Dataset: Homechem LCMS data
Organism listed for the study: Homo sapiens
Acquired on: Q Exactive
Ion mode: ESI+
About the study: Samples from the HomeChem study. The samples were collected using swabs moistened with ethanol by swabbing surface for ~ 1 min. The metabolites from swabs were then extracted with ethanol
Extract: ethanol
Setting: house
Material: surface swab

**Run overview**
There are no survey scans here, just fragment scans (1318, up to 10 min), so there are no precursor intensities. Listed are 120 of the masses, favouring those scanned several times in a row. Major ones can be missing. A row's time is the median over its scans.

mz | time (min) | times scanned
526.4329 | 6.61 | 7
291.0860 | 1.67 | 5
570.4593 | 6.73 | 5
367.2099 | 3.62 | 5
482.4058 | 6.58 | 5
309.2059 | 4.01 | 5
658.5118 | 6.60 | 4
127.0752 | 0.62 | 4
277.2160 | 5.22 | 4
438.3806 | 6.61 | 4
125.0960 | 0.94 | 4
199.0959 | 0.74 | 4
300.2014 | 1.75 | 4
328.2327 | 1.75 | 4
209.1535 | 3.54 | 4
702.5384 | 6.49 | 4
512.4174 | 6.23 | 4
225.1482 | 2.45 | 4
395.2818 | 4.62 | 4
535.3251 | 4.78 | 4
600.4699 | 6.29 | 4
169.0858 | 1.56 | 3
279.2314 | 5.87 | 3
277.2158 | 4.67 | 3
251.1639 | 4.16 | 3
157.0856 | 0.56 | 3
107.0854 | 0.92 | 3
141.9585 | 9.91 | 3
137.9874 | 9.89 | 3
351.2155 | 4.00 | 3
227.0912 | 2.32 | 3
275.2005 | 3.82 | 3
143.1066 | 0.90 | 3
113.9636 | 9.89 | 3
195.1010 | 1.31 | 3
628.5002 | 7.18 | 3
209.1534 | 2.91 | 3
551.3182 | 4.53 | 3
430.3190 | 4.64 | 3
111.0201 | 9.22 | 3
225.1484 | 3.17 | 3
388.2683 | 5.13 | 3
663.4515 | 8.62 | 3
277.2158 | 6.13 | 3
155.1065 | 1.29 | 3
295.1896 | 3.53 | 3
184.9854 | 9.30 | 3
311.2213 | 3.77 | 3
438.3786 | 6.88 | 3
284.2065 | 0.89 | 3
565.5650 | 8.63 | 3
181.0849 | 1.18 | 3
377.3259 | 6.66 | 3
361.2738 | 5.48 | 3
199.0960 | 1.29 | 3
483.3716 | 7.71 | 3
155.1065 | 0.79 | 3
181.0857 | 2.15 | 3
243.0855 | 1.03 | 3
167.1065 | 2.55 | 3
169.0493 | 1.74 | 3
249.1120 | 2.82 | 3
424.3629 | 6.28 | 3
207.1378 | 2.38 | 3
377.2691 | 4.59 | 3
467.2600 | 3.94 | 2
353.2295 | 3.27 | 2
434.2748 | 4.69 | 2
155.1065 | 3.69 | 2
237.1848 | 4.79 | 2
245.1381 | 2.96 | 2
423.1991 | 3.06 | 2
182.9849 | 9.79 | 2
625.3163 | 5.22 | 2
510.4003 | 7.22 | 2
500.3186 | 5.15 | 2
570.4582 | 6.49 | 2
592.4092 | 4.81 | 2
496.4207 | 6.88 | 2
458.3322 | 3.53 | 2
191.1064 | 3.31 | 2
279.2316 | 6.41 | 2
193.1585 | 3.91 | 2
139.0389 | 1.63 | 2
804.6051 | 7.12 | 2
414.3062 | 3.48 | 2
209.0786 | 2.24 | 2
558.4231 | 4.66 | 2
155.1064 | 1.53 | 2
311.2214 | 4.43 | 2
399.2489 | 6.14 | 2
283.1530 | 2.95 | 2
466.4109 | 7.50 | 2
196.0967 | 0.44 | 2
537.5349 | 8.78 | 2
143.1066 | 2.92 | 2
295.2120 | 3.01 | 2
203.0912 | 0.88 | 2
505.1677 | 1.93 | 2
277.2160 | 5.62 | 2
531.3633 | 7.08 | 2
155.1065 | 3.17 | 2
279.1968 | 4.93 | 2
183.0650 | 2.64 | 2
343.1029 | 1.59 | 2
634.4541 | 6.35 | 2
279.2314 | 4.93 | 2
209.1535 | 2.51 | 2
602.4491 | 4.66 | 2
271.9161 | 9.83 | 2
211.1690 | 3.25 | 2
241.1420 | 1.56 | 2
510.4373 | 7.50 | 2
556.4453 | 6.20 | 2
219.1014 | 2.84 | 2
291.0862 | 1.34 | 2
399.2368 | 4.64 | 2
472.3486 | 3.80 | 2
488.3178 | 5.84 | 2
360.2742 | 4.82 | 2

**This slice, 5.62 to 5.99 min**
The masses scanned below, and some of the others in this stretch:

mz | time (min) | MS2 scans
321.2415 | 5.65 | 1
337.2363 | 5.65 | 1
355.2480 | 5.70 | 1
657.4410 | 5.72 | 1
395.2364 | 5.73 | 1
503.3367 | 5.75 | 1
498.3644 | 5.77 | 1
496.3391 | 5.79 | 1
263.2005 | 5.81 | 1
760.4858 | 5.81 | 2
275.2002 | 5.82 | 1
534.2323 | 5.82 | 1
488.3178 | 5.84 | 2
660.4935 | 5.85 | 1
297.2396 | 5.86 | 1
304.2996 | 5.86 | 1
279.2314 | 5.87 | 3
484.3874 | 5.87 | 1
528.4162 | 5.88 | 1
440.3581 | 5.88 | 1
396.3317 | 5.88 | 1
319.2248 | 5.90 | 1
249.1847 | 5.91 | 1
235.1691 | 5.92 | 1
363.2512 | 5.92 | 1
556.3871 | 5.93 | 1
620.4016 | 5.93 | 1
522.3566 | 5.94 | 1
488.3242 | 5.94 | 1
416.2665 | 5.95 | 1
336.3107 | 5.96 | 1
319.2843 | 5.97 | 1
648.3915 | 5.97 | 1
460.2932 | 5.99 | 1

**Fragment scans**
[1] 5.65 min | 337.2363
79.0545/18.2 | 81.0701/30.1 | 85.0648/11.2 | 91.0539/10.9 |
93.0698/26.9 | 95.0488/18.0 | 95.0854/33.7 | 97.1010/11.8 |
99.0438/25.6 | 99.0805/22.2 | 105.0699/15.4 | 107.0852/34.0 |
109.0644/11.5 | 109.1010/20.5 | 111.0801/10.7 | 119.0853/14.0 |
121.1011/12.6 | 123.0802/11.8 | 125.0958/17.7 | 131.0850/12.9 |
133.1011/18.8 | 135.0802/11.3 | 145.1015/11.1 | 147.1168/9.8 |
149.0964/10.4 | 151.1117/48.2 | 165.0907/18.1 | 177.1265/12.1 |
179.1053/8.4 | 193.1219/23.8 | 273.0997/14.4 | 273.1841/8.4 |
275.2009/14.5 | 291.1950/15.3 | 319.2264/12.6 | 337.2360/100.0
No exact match. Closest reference: FA 18:3;O2 ([M+H-H2O]+ 293.2111), shifted by +44.0262 (+C2H4O). That gives C20H33O4+. The formula is firmer than the structure.
Peak formulas, by exact mass: 79.0545 = C6H7+; 81.0701 = C6H9+; 85.0648 = C5H9O+; 91.0539 = C7H7+; 93.0698 = C7H9+; 95.0488 = C6H7O+; 95.0854 = C7H11+; 97.1010 = C7H13+; 99.0438 = C5H7O2+; 99.0805 = C6H11O+; 105.0699 = C8H9+; 107.0852 = C8H11+; 109.0644 = C7H9O+; 109.1010 = C8H13+; 111.0801 = C7H11O+; 119.0853 = C9H11+; 121.1011 = C9H13+; 123.0802 = C8H11O+; 125.0958 = C8H13O+; 131.0850 = C10H11+; 133.1011 = C10H13+; 135.0802 = C9H11O+; 145.1015 = C11H13+ (loss of C9H20O4); 147.1168 = C11H15+ (loss of C9H18O4); 149.0964 = C10H13O+ (loss of C10H20O3); 151.1117 = C10H15O+ (loss of C10H18O3); 165.0907 = C10H13O2+ (loss of C10H20O2); 177.1265 = C12H17O+ (loss of C8H16O3); 193.1219 = C12H17O2+ (loss of C8H16O2); 275.2009 = C18H27O2+ (loss of C2H6O2); 319.2264 = C20H31O3+ (loss of H2O); 337.2360 = C20H33O4+ precursor

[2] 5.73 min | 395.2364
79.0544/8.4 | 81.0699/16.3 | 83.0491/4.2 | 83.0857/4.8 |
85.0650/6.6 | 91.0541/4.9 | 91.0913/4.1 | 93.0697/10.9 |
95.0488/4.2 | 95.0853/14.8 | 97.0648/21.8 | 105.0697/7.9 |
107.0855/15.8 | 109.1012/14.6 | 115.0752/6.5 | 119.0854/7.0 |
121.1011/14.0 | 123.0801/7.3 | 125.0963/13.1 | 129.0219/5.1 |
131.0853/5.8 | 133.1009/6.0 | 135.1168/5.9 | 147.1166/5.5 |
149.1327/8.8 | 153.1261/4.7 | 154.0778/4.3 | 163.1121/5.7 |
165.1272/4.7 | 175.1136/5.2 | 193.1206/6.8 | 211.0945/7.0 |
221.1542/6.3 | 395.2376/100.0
Ranked ion formulas (unconfirmed): C21H35N2O3S+, score 0.27. By mass alone: 165.1272 C11H17O+, 163.1121 C11H15O+, 149.1327 C11H17+, 147.1166 C11H15+, 135.1168 C10H15+, 133.1009 C10H13+, 131.0853 C10H11+, 125.0963 C8H13O+, 123.0801 C8H11O+, 121.1011 C9H13+, 119.0854 C9H11+, 115.0752 C6H11O2+, 109.1012 C8H13+, 107.0855 C8H11+, 105.0697 C8H9+, 97.0648 C6H9O+, 95.0853 C7H11+, 95.0488 C6H7O+, 93.0697 C7H9+, 91.0541 C7H7+, 85.0650 C5H9O+, 83.0857 C6H11+, 83.0491 C5H7O+, 81.0699 C6H9+, 79.0544 C6H7+.

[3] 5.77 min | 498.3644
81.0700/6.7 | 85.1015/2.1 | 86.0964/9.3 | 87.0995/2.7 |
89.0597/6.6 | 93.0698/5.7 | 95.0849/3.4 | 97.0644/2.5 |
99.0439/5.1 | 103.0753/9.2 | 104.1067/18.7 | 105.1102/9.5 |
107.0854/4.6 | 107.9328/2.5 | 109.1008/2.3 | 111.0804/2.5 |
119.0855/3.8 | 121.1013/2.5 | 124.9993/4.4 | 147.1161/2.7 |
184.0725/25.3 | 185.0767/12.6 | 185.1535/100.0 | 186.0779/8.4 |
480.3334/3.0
Ion formula probably C24H52NO9+. A better scan would help confirm this.
Chance of each structure for C24H48O9 [M+NH4]+: 43% CCCCCCCCCCOCCOCCOCCOCCOCCOCCOCC(=O)O; 57% other
Peak formulas, by exact mass: 81.0700 = C6H9+; 89.0597 = C4H9O2+; 93.0698 = C7H9+; 99.0439 = C5H7O2+; 103.0753 = C5H11O2+; 107.0854 = C8H11+; 185.1535 = C11H21O2+

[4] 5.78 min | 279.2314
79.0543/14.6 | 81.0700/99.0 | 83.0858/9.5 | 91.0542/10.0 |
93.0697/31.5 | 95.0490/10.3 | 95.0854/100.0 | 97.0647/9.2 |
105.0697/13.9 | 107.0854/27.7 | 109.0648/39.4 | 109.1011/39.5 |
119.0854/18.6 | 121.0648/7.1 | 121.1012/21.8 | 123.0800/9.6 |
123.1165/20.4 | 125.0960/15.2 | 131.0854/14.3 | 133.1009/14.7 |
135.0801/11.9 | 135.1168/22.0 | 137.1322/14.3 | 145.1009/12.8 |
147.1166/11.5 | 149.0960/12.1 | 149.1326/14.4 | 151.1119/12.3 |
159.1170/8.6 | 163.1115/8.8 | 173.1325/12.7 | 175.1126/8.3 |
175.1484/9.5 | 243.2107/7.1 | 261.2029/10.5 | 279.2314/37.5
Probably FA 18:3, C18H30O2, as [M+H]+.
Peak formulas, by exact mass: 79.0543 = C6H7+; 81.0700 = C6H9+ (loss of C12H22O2); 83.0858 = C6H11+ (loss of C12H20O2); 91.0542 = C7H7+ (loss of C11H24O2); 93.0697 = C7H9+ (loss of C11H22O2); 95.0490 = C6H7O+ (loss of C12H24O); 95.0854 = C7H11+ (loss of C11H20O2); 97.0647 = C6H9O+ (loss of C12H22O); 105.0697 = C8H9+ (loss of C10H22O2); 107.0854 = C8H11+ (loss of C10H20O2); 109.0648 = C7H9O+ (loss of C11H22O); 109.1011 = C8H13+ (loss of C10H18O2); 119.0854 = C9H11+ (loss of C9H20O2); 121.0648 = C8H9O+ (loss of C10H22O); 121.1012 = C9H13+ (loss of C9H18O2); 123.0800 = C8H11O+ (loss of C10H20O); 123.1165 = C9H15+ (loss of C9H16O2); 125.0960 = C8H13O+ (loss of C10H18O); 131.0854 = C10H11+; 133.1009 = C10H13+ (loss of C8H18O2); 135.0801 = C9H11O+ (loss of C9H20O); 135.1168 = C10H15+ (loss of C8H16O2); 137.1322 = C10H17+ (loss of C8H14O2); 145.1009 = C11H13+; 147.1166 = C11H15+ (loss of C7H16O2); 149.0960 = C10H13O+ (loss of C8H18O); 149.1326 = C11H17+ (loss of C7H14O2); 151.1119 = C10H15O+ (loss of C8H16O); 163.1115 = C11H15O+ (loss of C7H16O); 175.1484 = C13H19+ (loss of C5H12O2); 243.2107 = C18H27+ (loss of 2 H2O); 279.2314 = C18H31O2+ precursor

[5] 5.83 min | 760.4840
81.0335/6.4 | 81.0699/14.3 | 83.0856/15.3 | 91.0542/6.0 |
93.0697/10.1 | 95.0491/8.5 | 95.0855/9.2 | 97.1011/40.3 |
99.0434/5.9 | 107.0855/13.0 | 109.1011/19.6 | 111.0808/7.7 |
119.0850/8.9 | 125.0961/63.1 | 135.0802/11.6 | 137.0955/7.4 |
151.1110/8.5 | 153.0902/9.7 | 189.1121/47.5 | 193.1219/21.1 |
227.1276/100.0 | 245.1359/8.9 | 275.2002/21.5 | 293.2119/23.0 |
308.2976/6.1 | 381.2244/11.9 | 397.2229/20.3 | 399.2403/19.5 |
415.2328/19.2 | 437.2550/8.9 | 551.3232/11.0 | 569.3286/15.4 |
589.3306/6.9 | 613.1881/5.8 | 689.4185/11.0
Ion C39H70NO13+, likely [M+NH4]+ of C39H66O13; structure open.
Peak formulas, by exact mass: 81.0335 = C5H5O+; 81.0699 = C6H9+; 83.0856 = C6H11+; 91.0542 = C7H7+; 93.0697 = C7H9+; 95.0491 = C6H7O+; 95.0855 = C7H11+; 97.1011 = C7H13+; 99.0434 = C5H7O2+; 107.0855 = C8H11+; 109.1011 = C8H13+; 111.0808 = C7H11O+; 119.0850 = C9H11+; 125.0961 = C8H13O+; 135.0802 = C9H11O+; 137.0955 = C9H13O+; 151.1110 = C10H15O+; 153.0902 = C9H13O2+; 189.1121 = C9H17O4+; 193.1219 = C12H17O2+; 227.1276 = C12H19O4+; 275.2002 = C18H27O2+; 293.2119 = C18H29O3+; 397.2229 = C21H33O7+; 399.2403 = C24H33NO4+•; 415.2328 = C21H35O8+

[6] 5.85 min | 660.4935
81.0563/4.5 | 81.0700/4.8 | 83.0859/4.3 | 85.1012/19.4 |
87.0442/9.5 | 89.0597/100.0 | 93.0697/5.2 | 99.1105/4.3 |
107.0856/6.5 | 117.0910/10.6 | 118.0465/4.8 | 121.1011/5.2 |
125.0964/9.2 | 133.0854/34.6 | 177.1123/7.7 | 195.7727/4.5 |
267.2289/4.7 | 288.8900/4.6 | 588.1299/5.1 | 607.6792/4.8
By mass alone: 133.0854 C6H13O3+, 125.0964 C8H13O+, 121.1011 C9H13+, 117.0910 C6H13O2+, 107.0856 C8H11+, 93.0697 C7H9+, 89.0597 C4H9O2+, 87.0442 C4H7O2+, 85.1012 C6H13+.

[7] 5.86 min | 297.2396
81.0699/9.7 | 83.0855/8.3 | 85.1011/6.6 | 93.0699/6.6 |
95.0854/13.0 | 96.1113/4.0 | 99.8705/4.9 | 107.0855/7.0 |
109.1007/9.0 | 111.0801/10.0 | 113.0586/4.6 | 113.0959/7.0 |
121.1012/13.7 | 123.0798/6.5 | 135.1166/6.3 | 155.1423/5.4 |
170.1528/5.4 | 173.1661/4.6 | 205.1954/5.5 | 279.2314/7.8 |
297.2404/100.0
Ion formula probably C16H34NaO3+. Another ion of the same compound would help confirm this.
Peak formulas, by exact mass: 81.0699 = C6H9+; 83.0855 = C6H11+; 85.1011 = C6H13+; 93.0699 = C7H9+; 95.0854 = C7H11+; 107.0855 = C8H11+; 109.1007 = C8H13+; 111.0801 = C7H11O+; 113.0959 = C7H13O+; 121.1012 = C9H13+; 135.1166 = C10H15+; 155.1423 = C10H19O+; 205.1954 = C15H25+; 297.2404 = C16H34NaO3+ precursor

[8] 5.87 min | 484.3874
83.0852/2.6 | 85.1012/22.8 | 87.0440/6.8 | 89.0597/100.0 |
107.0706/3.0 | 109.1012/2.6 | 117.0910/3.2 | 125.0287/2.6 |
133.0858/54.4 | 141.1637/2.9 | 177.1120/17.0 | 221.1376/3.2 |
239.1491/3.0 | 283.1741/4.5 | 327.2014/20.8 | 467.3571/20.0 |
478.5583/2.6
Ranked ion formulas (unconfirmed): C23H55N3O5P+, score 0.39. By mass alone: 133.0858 C6H13O3+, 89.0597 C4H9O2+, 87.0440 C4H7O2+, 85.1012 C6H13+.

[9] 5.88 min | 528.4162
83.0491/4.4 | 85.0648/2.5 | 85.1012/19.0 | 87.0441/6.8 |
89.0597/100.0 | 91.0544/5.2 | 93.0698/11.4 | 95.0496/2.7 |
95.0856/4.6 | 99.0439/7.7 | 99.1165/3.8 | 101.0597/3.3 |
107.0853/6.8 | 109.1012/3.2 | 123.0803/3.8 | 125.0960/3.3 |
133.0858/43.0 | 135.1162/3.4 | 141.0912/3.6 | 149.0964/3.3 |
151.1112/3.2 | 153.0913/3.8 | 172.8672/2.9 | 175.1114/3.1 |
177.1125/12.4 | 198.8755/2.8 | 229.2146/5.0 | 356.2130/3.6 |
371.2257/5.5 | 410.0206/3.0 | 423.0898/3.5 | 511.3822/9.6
By mass alone: 133.0858 C6H13O3+, 107.0853 C8H11+, 99.0439 C5H7O2+, 93.0698 C7H9+, 91.0544 C7H7+, 89.0597 C4H9O2+, 87.0441 C4H7O2+, 85.1012 C6H13+.

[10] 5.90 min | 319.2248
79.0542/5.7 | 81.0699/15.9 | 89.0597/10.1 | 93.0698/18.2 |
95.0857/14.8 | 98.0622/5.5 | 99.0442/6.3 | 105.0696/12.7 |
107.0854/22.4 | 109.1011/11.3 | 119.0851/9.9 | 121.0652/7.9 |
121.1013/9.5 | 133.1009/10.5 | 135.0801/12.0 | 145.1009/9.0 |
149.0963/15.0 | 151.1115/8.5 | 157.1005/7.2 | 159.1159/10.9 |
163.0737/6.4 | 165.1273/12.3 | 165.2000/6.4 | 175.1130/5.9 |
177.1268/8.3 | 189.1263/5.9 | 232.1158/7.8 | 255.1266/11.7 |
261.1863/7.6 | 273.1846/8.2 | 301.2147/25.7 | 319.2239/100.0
Ion formula probably C18H32NaO3+. Another ion of the same compound would help confirm this.
Peak formulas, by exact mass: 79.0542 = C6H7+; 81.0699 = C6H9+; 93.0698 = C7H9+; 95.0857 = C7H11+; 99.0442 = C5H7O2+; 105.0696 = C8H9+; 107.0854 = C8H11+; 109.1011 = C8H13+; 119.0851 = C9H11+; 121.0652 = C8H9O+; 121.1013 = C9H13+ (loss of C9H19NaO3); 133.1009 = C10H13+; 135.0801 = C9H11O+; 145.1009 = C11H13+; 149.0963 = C10H13O+; 151.1115 = C10H15O+ (loss of C8H17NaO2); 157.1005 = C12H13+; 159.1159 = C12H15+; 163.0737 = C8H12NaO2+ (loss of C10H20O); 165.1273 = C11H17O+ (loss of C7H15NaO2); 177.1268 = C12H17O+; 301.2147 = C18H30NaO2+ (loss of H2O); 319.2239 = C18H32NaO3+ precursor

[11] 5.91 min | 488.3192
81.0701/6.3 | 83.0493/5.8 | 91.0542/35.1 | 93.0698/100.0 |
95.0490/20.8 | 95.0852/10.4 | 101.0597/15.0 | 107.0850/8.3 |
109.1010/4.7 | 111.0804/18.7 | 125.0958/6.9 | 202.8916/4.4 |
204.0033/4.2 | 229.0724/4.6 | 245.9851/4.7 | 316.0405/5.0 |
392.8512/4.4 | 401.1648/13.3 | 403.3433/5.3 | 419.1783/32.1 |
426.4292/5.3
By mass alone: 125.0958 C8H13O+, 111.0804 C7H11O+, 107.0850 C8H11+, 101.0597 C5H9O2+, 95.0852 C7H11+, 95.0490 C6H7O+, 93.0698 C7H9+, 91.0542 C7H7+, 83.0493 C5H7O+, 81.0701 C6H9+.

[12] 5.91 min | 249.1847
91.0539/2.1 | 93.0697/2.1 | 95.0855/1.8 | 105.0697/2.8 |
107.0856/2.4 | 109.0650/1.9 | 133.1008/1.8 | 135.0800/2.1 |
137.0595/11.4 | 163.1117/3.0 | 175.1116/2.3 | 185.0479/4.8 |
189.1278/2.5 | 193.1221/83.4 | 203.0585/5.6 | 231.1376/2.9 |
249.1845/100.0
[M+H]+ of C16H24O2, probably 3',5'-Bis(tert-butyl)-4'-hydroxyacetophenone, CC(=O)c1cc(C(C)(C)C)c(O)c(C(C)(C)C)c1.
Chance of each structure for C16H24O2 [M+H]+: 82% 3',5'-Bis(tert-butyl)-4'-hydroxyacetophenone, CC(=O)c1cc(C(C)(C)C)c(O)c(C(C)(C)C)c1; 4% 1-(3,5-dibutyl-4-hydroxyphenyl)ethanone, CCCCc1cc(C(C)=O)cc(CCCC)c1O; 14% other
Peak formulas, by exact mass: 137.0595 = C8H9O2+ (loss of C8H16); 193.1221 = C12H17O2+ (loss of C4H8); 249.1845 = C16H25O2+ precursor

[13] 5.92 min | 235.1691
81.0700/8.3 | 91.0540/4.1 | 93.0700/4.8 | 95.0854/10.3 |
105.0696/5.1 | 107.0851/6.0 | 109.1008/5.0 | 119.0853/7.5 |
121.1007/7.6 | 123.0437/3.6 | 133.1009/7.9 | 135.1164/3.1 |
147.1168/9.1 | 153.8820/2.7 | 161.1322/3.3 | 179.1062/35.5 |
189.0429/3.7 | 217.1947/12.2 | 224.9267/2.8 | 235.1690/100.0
[M+H]+ of C15H22O2; best candidate, uncertain: 3,5-Ditert-butyl-4-hydroxybenzaldehyde, CC(C)(C)c1cc(C=O)cc(C(C)(C)C)c1O.
Chance of each structure for C15H22O2 [M+H]+: 66% 3,5-Ditert-butyl-4-hydroxybenzaldehyde, CC(C)(C)c1cc(C=O)cc(C(C)(C)C)c1O; 7% 3,5-Di-tert-butylsalicylaldehyde, CC(C)(C)c1cc(C=O)c(O)c(C(C)(C)C)c1; 27% other
Peak formulas, by exact mass: 81.0700 = C6H9+ (loss of C9H14O2); 91.0540 = C7H7+ (loss of C8H16O2); 93.0700 = C7H9+ (loss of C8H14O2); 95.0854 = C7H11+ (loss of C8H12O2); 105.0696 = C8H9+ (loss of C7H14O2); 107.0851 = C8H11+ (loss of C7H12O2); 109.1008 = C8H13+ (loss of C7H10O2); 119.0853 = C9H11+ (loss of C6H12O2); 121.1007 = C9H13+ (loss of C6H10O2); 123.0437 = C7H7O2+ (loss of C8H16); 133.1009 = C10H13+ (loss of C5H10O2); 135.1164 = C10H15+ (loss of C5H8O2); 147.1168 = C11H15+ (loss of C4H8O2); 161.1322 = C12H17+ (loss of C3H6O2); 179.1062 = C11H15O2+ (loss of C4H8); 235.1690 = C15H23O2+ precursor

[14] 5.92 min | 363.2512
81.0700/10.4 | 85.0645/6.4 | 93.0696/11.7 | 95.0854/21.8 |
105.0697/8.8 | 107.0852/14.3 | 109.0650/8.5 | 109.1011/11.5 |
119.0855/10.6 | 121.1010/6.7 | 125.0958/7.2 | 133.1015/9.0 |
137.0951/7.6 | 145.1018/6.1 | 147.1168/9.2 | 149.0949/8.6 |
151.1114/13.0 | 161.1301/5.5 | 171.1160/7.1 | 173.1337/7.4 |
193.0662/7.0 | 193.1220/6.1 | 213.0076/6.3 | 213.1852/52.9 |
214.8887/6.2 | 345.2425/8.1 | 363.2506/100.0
Ion formula probably C22H35O4+. A better scan would help confirm this.
Peak formulas, by exact mass: 81.0700 = C6H9+; 85.0645 = C5H9O+; 93.0696 = C7H9+; 95.0854 = C7H11+; 105.0697 = C8H9+; 107.0852 = C8H11+; 109.0650 = C7H9O+; 109.1011 = C8H13+; 119.0855 = C9H11+; 121.1010 = C9H13+; 125.0958 = C8H13O+; 133.1015 = C10H13+; 137.0951 = C9H13O+; 145.1018 = C11H13+; 147.1168 = C11H15+; 151.1114 = C10H15O+; 171.1160 = C13H15+ (loss of C9H20O4); 193.1220 = C12H17O2+ (loss of C10H18O2); 213.1852 = C13H25O2+ (loss of C9H10O2); 345.2425 = C22H33O3+ (loss of H2O); 363.2506 = C22H35O4+ precursor

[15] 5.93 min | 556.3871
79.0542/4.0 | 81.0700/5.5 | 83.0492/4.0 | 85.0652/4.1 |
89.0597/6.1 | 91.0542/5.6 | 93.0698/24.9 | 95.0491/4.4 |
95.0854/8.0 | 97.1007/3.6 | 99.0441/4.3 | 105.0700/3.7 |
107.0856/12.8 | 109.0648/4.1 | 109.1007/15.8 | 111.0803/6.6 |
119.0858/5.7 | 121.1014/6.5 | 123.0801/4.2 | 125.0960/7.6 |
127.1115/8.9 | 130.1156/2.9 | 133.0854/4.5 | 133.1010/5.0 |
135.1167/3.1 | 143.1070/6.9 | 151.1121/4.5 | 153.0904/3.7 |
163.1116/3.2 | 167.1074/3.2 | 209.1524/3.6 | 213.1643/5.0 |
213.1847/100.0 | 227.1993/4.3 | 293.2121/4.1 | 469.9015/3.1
By mass alone: 143.1070 C8H15O2+, 133.1010 C10H13+, 127.1115 C8H15O+, 125.0960 C8H13O+, 121.1014 C9H13+, 119.0858 C9H11+, 111.0803 C7H11O+, 109.1007 C8H13+, 107.0856 C8H11+, 95.0854 C7H11+, 93.0698 C7H9+, 91.0542 C7H7+, 89.0597 C4H9O2+, 81.0700 C6H9+.

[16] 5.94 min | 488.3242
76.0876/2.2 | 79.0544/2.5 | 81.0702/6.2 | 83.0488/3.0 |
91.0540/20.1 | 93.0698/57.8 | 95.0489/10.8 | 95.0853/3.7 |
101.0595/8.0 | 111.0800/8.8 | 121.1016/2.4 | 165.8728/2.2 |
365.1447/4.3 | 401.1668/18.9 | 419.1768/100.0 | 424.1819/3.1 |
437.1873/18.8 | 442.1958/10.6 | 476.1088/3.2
Ion formula C22H50NO8S+; adduct and structure open. A better scan would help confirm this. Much of the strong signal is not assigned to this ion.

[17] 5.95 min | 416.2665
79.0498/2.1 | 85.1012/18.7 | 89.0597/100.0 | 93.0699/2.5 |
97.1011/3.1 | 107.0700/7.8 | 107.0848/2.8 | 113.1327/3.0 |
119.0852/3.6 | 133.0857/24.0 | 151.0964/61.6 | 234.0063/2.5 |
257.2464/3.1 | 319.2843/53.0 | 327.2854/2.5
Tentatively 2-[2-(2-dodecoxyethoxy)ethoxy]ethyl hydrogen sulfate, CCCCCCCCCCCCOCCOCCOCCOS(=O)(=O)O or a related isomer (C18H38O7S, [M+NH4]+). Likely class: Organic sulfuric acids and derivatives.
Peak formulas, by exact mass: 85.1012 = C6H13+; 89.0597 = C4H9O2+; 107.0700 = C4H11O3+; 133.0857 = C6H13O3+; 151.0964 = C6H15O4+; 319.2843 = C18H39O4+ (loss of H3NO3S)

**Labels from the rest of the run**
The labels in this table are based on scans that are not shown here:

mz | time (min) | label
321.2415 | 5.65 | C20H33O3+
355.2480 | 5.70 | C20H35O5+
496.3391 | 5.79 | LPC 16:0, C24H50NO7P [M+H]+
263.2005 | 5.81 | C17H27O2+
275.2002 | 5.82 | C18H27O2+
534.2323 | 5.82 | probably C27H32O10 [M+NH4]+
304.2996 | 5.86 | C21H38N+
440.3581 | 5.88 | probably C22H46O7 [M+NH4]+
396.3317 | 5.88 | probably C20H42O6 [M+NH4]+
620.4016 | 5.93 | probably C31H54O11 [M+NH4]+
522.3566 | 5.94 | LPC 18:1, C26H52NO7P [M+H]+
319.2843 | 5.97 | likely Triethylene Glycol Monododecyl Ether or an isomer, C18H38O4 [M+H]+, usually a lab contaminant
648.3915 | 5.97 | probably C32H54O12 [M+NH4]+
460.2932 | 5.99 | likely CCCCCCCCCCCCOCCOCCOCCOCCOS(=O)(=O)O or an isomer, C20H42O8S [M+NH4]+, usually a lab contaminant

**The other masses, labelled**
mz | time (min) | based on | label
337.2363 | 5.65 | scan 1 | C20H33O4+
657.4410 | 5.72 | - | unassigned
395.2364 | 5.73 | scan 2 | unassigned
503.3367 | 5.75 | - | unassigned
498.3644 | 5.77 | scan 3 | tentatively C24H52NO9+
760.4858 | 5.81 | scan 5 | probably C39H66O13 [M+NH4]+
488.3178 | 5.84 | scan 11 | unassigned
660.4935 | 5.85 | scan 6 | unassigned
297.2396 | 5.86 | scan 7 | tentatively C16H34NaO3+
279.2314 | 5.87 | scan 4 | likely FA 18:3, C18H30O2 [M+H]+
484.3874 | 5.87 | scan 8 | unassigned
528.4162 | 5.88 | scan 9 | unassigned
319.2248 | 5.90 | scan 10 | tentatively C18H32NaO3+
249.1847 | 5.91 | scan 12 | likely 3',5'-Bis(tert-butyl)-4'-hydroxyacetophenone, C16H24O2 [M+H]+, usually a lab contaminant
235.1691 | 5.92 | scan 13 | tentatively 3,5-Ditert-butyl-4-hydroxybenzaldehyde, C15H22O2 [M+H]+, usually a lab contaminant
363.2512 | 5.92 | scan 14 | tentatively C22H35O4+
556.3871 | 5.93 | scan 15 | unassigned
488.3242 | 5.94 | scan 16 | probably C22H50NO8S+ (the spectrum may be mixed)
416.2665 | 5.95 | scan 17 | tentatively 2-[2-(2-dodecoxyethoxy)ethoxy]ethyl hydrogen sulfate or an isomer, C18H38O7S [M+NH4]+, usually a lab contaminant
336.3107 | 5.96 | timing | probably [M+NH4]+ of the molecule that gives 319.2843 (likely Triethylene Glycol Monododecyl Ether or an isomer), usually a lab contaminant

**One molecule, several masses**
- At 5.97 min, 2 masses probably come from one molecule, likely Triethylene Glycol Monododecyl Ether or an isomer (C18H38O4), usually a lab contaminant: 319.2843 [M+H]+ and 336.3107 [M+NH4]+.